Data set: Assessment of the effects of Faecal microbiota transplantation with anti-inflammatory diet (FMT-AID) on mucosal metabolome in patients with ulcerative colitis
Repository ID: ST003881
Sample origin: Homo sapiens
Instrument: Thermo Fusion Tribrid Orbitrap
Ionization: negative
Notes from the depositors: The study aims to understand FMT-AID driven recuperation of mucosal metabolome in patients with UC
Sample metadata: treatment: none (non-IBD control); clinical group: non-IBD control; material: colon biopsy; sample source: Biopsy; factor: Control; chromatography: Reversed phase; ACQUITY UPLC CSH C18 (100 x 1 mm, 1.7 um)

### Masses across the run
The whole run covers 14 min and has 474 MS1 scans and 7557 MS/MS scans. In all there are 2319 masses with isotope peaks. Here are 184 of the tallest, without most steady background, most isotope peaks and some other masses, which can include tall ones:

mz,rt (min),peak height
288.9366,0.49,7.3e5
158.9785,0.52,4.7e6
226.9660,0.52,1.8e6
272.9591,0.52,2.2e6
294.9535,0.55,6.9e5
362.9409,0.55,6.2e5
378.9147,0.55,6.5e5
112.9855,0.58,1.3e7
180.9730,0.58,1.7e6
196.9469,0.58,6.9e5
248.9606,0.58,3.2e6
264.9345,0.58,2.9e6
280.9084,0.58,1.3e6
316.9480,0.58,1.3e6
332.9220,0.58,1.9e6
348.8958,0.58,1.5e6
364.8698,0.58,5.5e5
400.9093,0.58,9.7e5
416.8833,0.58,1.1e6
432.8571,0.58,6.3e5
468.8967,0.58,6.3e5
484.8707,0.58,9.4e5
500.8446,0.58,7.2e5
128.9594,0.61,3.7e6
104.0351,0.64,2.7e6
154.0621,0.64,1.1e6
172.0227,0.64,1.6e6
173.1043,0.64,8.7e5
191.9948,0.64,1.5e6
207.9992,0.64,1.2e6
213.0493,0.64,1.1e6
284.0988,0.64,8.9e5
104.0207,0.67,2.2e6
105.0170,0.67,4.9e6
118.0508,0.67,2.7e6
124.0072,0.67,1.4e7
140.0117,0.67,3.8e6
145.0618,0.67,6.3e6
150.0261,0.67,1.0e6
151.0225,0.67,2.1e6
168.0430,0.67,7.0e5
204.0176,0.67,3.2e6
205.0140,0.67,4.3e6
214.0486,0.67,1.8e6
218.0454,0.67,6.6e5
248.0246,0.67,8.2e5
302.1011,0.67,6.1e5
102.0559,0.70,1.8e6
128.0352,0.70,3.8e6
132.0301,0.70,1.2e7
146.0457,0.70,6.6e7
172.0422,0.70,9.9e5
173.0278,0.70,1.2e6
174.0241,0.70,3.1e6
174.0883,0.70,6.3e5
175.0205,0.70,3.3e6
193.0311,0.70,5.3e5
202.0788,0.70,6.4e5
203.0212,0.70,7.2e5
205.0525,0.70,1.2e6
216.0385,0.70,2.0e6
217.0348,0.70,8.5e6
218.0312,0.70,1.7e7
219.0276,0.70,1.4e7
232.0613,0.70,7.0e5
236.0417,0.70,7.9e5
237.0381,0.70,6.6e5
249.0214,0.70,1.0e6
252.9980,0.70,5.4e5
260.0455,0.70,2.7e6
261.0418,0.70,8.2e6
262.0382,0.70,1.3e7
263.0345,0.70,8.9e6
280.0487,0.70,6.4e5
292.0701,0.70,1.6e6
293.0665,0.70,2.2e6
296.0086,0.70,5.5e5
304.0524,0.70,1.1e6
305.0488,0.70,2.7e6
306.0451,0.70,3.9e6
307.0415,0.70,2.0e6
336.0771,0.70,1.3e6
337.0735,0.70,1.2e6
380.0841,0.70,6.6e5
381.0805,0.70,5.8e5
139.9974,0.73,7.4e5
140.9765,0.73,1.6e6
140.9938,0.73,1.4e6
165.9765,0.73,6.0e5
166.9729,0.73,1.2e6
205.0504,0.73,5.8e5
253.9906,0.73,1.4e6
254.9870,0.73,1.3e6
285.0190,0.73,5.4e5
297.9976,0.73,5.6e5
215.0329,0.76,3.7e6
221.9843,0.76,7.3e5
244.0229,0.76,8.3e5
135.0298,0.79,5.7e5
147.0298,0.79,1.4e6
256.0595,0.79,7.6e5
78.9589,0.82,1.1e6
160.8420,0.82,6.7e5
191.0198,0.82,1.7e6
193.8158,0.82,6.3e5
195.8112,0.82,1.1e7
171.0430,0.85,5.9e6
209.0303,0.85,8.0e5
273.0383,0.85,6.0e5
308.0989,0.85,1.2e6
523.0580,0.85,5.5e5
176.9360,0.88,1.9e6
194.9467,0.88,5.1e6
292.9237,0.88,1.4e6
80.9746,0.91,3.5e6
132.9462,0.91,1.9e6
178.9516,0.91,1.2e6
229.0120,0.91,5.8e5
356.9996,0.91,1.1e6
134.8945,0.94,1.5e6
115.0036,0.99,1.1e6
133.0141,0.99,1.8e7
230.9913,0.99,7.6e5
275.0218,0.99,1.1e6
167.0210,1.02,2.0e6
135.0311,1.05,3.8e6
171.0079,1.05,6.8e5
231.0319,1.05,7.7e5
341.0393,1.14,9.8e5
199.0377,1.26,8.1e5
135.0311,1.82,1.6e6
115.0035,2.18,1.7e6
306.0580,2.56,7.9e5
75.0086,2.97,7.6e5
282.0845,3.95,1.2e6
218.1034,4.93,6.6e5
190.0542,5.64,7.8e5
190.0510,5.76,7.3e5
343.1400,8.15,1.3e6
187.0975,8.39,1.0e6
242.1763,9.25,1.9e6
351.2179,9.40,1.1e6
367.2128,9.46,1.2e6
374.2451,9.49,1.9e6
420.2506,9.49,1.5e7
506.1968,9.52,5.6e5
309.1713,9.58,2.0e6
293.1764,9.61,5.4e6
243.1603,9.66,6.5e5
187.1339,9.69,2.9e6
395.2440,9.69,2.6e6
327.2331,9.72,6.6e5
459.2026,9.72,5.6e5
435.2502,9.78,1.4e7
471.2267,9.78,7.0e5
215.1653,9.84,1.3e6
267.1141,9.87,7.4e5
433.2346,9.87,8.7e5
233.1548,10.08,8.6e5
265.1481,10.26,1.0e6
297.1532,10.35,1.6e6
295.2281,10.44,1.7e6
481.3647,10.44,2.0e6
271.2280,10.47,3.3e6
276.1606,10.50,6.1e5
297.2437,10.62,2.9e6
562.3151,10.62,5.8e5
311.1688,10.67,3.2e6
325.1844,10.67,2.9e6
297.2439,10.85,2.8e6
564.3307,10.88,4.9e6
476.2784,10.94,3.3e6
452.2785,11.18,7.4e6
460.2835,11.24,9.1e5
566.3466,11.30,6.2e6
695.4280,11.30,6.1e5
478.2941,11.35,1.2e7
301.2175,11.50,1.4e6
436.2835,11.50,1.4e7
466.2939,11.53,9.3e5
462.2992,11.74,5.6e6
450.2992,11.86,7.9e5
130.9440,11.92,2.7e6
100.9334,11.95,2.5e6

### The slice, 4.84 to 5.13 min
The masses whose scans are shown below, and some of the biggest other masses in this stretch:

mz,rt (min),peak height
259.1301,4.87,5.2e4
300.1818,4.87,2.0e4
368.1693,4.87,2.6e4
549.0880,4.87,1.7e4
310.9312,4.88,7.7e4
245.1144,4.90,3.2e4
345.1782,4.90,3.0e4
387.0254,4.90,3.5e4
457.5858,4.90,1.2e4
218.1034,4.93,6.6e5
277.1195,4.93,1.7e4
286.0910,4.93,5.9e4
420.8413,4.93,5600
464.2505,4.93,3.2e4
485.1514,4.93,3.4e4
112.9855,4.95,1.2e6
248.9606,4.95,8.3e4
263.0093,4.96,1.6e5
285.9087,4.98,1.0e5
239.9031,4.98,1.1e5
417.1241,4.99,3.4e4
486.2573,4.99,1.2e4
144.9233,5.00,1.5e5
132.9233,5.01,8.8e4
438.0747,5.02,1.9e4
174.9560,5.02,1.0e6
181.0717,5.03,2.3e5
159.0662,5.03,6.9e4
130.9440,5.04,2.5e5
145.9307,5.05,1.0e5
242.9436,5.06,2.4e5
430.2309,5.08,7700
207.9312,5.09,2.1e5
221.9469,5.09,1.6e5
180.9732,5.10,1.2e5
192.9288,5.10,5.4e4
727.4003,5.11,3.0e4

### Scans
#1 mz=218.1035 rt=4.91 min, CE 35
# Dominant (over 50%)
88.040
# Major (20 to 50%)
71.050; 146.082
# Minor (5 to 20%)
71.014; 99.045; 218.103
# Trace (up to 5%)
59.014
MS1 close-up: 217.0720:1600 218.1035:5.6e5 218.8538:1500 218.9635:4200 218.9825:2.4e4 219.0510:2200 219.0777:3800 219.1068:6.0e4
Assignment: [M-H]-, C9H17NO5, CC(C)(CO)C(O)C(=O)NCCC(=O)O, pantothenic acid [level 2]. Class: Organic oxygen compounds > Organooxygen compounds.
Annotated peaks: m/z 59.014 C2H3O2- acetate or sugar cross-ring ion; m/z 71.014 C3H3O2-; m/z 71.050 C4H7O-; m/z 88.040 C3H6NO2-; m/z 99.045 C5H7O2-; m/z 146.082 C6H12NO3-; m/z 218.103 C9H16NO5- precursor

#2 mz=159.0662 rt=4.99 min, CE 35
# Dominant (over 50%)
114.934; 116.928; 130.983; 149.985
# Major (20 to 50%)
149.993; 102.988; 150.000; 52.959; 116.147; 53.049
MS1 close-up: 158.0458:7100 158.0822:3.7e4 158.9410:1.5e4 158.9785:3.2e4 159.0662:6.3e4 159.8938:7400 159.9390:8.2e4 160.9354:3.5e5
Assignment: Best ion formula, uncertain: C7H11O4-. This scan alone may not settle the call. Much of the strong signal is not assigned to this ion. The spectrum may be mixed.

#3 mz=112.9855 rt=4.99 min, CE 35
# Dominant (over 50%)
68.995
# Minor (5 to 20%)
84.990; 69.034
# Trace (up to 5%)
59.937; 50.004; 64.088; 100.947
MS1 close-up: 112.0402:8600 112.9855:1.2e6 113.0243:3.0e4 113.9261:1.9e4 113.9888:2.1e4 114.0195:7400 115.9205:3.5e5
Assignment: [M-H]- of C2HF3O2, probably Trifluoroacetic acid, O=C(O)C(F)(F)F. Confidence 0.81. Likely class: Carboxylic acids and derivatives.
Chance of each structure for C2HF3O2 [M-H]-: Trifluoroacetic acid, O=C(O)C(F)(F)F, p=81%; not listed, p=19%
Annotated peaks: m/z 68.995 CF3-; m/z 84.990 CF3O-

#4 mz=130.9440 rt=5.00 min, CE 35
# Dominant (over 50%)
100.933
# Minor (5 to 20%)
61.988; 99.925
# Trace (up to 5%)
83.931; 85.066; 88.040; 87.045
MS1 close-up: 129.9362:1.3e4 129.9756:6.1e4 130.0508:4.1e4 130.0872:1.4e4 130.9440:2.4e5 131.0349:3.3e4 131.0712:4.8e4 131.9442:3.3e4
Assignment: Reads as inorganic or metal-containing ion. Confidence 0.80.

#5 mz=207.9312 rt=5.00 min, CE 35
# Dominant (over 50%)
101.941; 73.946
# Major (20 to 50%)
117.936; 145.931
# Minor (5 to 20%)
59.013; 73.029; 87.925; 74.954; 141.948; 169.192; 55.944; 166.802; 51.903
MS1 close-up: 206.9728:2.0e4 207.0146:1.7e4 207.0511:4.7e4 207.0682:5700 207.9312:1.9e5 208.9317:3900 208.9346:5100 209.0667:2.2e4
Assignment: Reads as inorganic or metal-containing ion. Confidence 0.80.

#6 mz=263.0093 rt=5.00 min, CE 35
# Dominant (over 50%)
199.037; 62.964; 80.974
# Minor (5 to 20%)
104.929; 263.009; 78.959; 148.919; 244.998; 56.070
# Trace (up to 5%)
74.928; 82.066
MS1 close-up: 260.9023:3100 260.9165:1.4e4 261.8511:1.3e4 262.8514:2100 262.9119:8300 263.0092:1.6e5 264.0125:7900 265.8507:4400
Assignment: Best ion formula, uncertain: C5H13O8P2-. Confidence 0.89.
Annotated peaks: m/z 78.959 O3P-; m/z 80.974 H2O3P-; m/z 244.998 C5H11O7P2-; m/z 263.009 C5H13O8P2- precursor

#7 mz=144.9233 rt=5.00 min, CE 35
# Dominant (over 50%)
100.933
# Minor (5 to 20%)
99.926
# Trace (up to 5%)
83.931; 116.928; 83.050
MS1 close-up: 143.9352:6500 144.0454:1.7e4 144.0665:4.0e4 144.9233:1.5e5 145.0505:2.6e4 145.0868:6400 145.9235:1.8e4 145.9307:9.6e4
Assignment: Reads as inorganic or metal-containing ion. Confidence 0.80.

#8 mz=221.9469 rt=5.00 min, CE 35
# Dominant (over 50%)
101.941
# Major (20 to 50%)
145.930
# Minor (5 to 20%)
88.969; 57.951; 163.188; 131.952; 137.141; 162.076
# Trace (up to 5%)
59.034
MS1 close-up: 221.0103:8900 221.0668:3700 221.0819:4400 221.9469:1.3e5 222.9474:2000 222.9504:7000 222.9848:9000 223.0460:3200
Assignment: Reads as inorganic or metal-containing ion. Confidence 0.80.

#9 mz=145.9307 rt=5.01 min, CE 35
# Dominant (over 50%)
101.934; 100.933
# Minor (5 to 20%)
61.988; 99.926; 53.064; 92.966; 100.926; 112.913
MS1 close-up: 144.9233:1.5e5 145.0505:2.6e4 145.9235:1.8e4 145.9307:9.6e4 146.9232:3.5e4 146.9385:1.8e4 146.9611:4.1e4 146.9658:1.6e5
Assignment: Reads as inorganic or metal-containing ion. Confidence 0.80.

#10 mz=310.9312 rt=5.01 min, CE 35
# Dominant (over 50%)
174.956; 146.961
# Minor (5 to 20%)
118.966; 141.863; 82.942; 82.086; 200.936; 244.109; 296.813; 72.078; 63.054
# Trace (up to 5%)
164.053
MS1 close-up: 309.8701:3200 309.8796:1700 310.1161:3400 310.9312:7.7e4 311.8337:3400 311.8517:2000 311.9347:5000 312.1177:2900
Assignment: Reads as inorganic or metal-containing ion. Confidence 0.80.

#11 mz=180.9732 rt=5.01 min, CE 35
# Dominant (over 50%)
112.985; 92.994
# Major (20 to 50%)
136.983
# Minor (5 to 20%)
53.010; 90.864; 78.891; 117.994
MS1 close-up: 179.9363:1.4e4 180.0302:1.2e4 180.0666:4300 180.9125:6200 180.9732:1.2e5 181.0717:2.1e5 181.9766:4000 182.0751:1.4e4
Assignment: [M-H+HCOONa]- of C2HF3O2; best candidate, uncertain: Trifluoroacetic acid, O=C(O)C(F)(F)F. This ion alone may not settle the call. Confidence 0.68. The spectrum may be mixed.
Annotated peaks: m/z 112.985 C2F3O2-; m/z 136.983 C2HF3NaO2-

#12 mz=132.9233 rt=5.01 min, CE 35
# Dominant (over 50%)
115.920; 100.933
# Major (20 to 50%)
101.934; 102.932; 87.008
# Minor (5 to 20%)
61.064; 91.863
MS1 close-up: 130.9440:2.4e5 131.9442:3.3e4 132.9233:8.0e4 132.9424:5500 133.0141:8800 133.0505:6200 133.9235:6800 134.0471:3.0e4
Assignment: Reads as inorganic or metal-containing ion. Confidence 0.80.

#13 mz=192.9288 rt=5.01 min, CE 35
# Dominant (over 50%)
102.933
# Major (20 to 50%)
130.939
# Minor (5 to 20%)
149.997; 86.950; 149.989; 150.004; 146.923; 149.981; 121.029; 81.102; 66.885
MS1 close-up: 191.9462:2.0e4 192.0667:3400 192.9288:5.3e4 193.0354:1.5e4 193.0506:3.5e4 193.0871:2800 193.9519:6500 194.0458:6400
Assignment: Reads as inorganic or metal-containing ion. Confidence 0.80. The spectrum may be mixed.

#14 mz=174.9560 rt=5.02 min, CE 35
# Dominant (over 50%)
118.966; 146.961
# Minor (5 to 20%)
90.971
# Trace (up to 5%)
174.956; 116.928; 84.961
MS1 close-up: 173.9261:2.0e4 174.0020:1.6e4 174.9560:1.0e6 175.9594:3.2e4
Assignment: Probably not a sample metabolite as such: calcium adduct ion, CaC3H3O6-. Confidence 0.89.

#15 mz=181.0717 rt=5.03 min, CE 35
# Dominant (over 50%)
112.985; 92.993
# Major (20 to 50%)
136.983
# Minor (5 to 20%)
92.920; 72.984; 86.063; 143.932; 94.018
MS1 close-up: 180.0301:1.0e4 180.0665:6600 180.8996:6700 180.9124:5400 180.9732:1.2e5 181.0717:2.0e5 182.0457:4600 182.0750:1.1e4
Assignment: Best ion formula, uncertain: C6H13O6-. Much of the strong signal is not assigned to this ion.

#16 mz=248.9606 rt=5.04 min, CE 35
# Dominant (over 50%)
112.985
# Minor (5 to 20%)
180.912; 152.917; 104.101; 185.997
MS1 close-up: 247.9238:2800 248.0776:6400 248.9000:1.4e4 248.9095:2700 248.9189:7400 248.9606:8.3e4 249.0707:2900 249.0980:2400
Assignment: Reads as inorganic or metal-containing ion. This scan alone may not settle the call. Confidence 0.78.

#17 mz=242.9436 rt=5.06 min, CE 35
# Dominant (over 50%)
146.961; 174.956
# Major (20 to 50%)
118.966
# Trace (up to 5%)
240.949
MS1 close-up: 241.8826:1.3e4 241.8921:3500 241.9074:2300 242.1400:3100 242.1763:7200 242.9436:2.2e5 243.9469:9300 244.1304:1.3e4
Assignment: Reads as inorganic or metal-containing ion. This scan alone may not settle the call. Confidence 0.78.

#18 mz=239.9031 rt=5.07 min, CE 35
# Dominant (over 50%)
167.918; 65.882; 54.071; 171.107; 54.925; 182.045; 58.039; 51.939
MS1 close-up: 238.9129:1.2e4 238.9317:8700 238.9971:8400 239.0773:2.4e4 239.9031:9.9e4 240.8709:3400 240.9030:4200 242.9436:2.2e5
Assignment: Reads as inorganic or metal-containing ion. This scan alone may not settle the call. Confidence 0.78.

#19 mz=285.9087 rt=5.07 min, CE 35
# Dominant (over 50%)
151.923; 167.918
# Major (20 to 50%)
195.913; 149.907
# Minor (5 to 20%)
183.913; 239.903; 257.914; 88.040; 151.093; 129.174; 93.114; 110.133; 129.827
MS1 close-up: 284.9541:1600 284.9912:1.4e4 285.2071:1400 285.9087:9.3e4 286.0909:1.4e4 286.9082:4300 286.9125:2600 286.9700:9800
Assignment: Reads as inorganic or metal-containing ion. Confidence 0.80.

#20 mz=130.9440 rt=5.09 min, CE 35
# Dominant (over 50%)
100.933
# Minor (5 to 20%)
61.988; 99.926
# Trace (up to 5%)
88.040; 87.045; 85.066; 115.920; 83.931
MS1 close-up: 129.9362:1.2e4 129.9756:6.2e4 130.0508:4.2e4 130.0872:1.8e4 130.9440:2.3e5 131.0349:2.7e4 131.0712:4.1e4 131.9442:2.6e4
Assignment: Reads as inorganic or metal-containing ion. Confidence 0.80.

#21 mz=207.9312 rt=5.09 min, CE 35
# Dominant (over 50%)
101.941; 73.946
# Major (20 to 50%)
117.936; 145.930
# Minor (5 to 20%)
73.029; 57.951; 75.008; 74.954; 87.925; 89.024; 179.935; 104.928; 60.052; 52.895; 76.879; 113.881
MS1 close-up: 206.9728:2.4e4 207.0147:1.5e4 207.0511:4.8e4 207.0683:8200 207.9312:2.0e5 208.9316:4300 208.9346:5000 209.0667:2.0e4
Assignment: Reads as inorganic or metal-containing ion. Confidence 0.80.

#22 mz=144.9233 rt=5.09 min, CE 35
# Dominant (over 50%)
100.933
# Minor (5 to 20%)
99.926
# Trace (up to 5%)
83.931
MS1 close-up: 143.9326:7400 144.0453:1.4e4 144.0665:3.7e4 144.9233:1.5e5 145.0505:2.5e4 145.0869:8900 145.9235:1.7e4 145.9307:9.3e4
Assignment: Reads as inorganic or metal-containing ion. Confidence 0.80.

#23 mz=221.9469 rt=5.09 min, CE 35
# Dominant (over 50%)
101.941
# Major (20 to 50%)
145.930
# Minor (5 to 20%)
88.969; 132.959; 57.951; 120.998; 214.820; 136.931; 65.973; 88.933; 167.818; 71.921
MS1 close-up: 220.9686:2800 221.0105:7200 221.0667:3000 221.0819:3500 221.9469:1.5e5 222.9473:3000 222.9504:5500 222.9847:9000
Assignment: Reads as inorganic or metal-containing ion. Confidence 0.80.

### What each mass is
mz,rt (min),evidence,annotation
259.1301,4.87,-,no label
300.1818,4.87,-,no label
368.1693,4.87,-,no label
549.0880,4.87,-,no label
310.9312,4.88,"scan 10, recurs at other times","probably an inorganic or metal-containing ion (perhaps background, or a peak's tail)"
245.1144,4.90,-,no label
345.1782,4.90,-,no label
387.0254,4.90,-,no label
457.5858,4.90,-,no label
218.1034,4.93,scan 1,"putatively pantothenic acid, C9H17NO5 [M-H]-"
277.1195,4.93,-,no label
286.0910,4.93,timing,probably [M-H+HCOONa]- of the molecule that gives 218.1034 (putatively pantothenic acid)
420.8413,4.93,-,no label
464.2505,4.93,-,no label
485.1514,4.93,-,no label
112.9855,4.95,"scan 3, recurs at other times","likely Trifluoroacetic acid, C2HF3O2 [M-H]-, usually a lab contaminant (perhaps background, or a peak's tail)"
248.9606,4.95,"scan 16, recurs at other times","probably an inorganic or metal-containing ion (perhaps background, or a peak's tail)"
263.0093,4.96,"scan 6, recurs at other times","tentatively C5H13O8P2- (perhaps background, or a peak's tail)"
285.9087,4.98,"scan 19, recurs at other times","probably an inorganic or metal-containing ion (perhaps background, or a peak's tail)"
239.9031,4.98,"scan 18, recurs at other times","probably an inorganic or metal-containing ion (perhaps background, or a peak's tail)"
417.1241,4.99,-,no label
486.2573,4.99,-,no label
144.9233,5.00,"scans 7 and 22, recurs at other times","probably an inorganic or metal-containing ion (perhaps background, or a peak's tail)"
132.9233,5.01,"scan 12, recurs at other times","probably an inorganic or metal-containing ion (perhaps background, or a peak's tail)"
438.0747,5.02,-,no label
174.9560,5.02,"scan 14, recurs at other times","probably a calcium adduct ion (perhaps background, or a peak's tail)"
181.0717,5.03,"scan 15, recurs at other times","tentatively C6H13O6- (the spectrum may be mixed) (perhaps background, or a peak's tail)"
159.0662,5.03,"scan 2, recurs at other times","tentatively C7H11O4- (the spectrum may be mixed) (perhaps background, or a peak's tail)"
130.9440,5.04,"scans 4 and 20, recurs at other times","probably an inorganic or metal-containing ion (perhaps background, or a peak's tail)"
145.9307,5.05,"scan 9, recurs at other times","probably an inorganic or metal-containing ion (perhaps background, or a peak's tail)"
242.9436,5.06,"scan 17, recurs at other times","probably an inorganic or metal-containing ion (perhaps background, or a peak's tail)"
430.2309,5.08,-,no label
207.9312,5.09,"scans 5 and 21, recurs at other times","probably an inorganic or metal-containing ion (perhaps background, or a peak's tail)"
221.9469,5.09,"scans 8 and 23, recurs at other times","probably an inorganic or metal-containing ion (perhaps background, or a peak's tail)"
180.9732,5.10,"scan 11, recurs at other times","tentatively Trifluoroacetic acid, C2HF3O2 [M-H+HCOONa]- (the spectrum may be mixed), usually a lab contaminant (perhaps background, or a peak's tail)"
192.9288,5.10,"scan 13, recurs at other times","probably an inorganic or metal-containing ion (perhaps background, or a peak's tail)"
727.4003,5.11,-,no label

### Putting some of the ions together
- At 4.93 min, 2 masses probably come from one molecule, putatively pantothenic acid (C9H17NO5): 218.1034 [M-H]- and 286.0910 [M-H+HCOONa]-.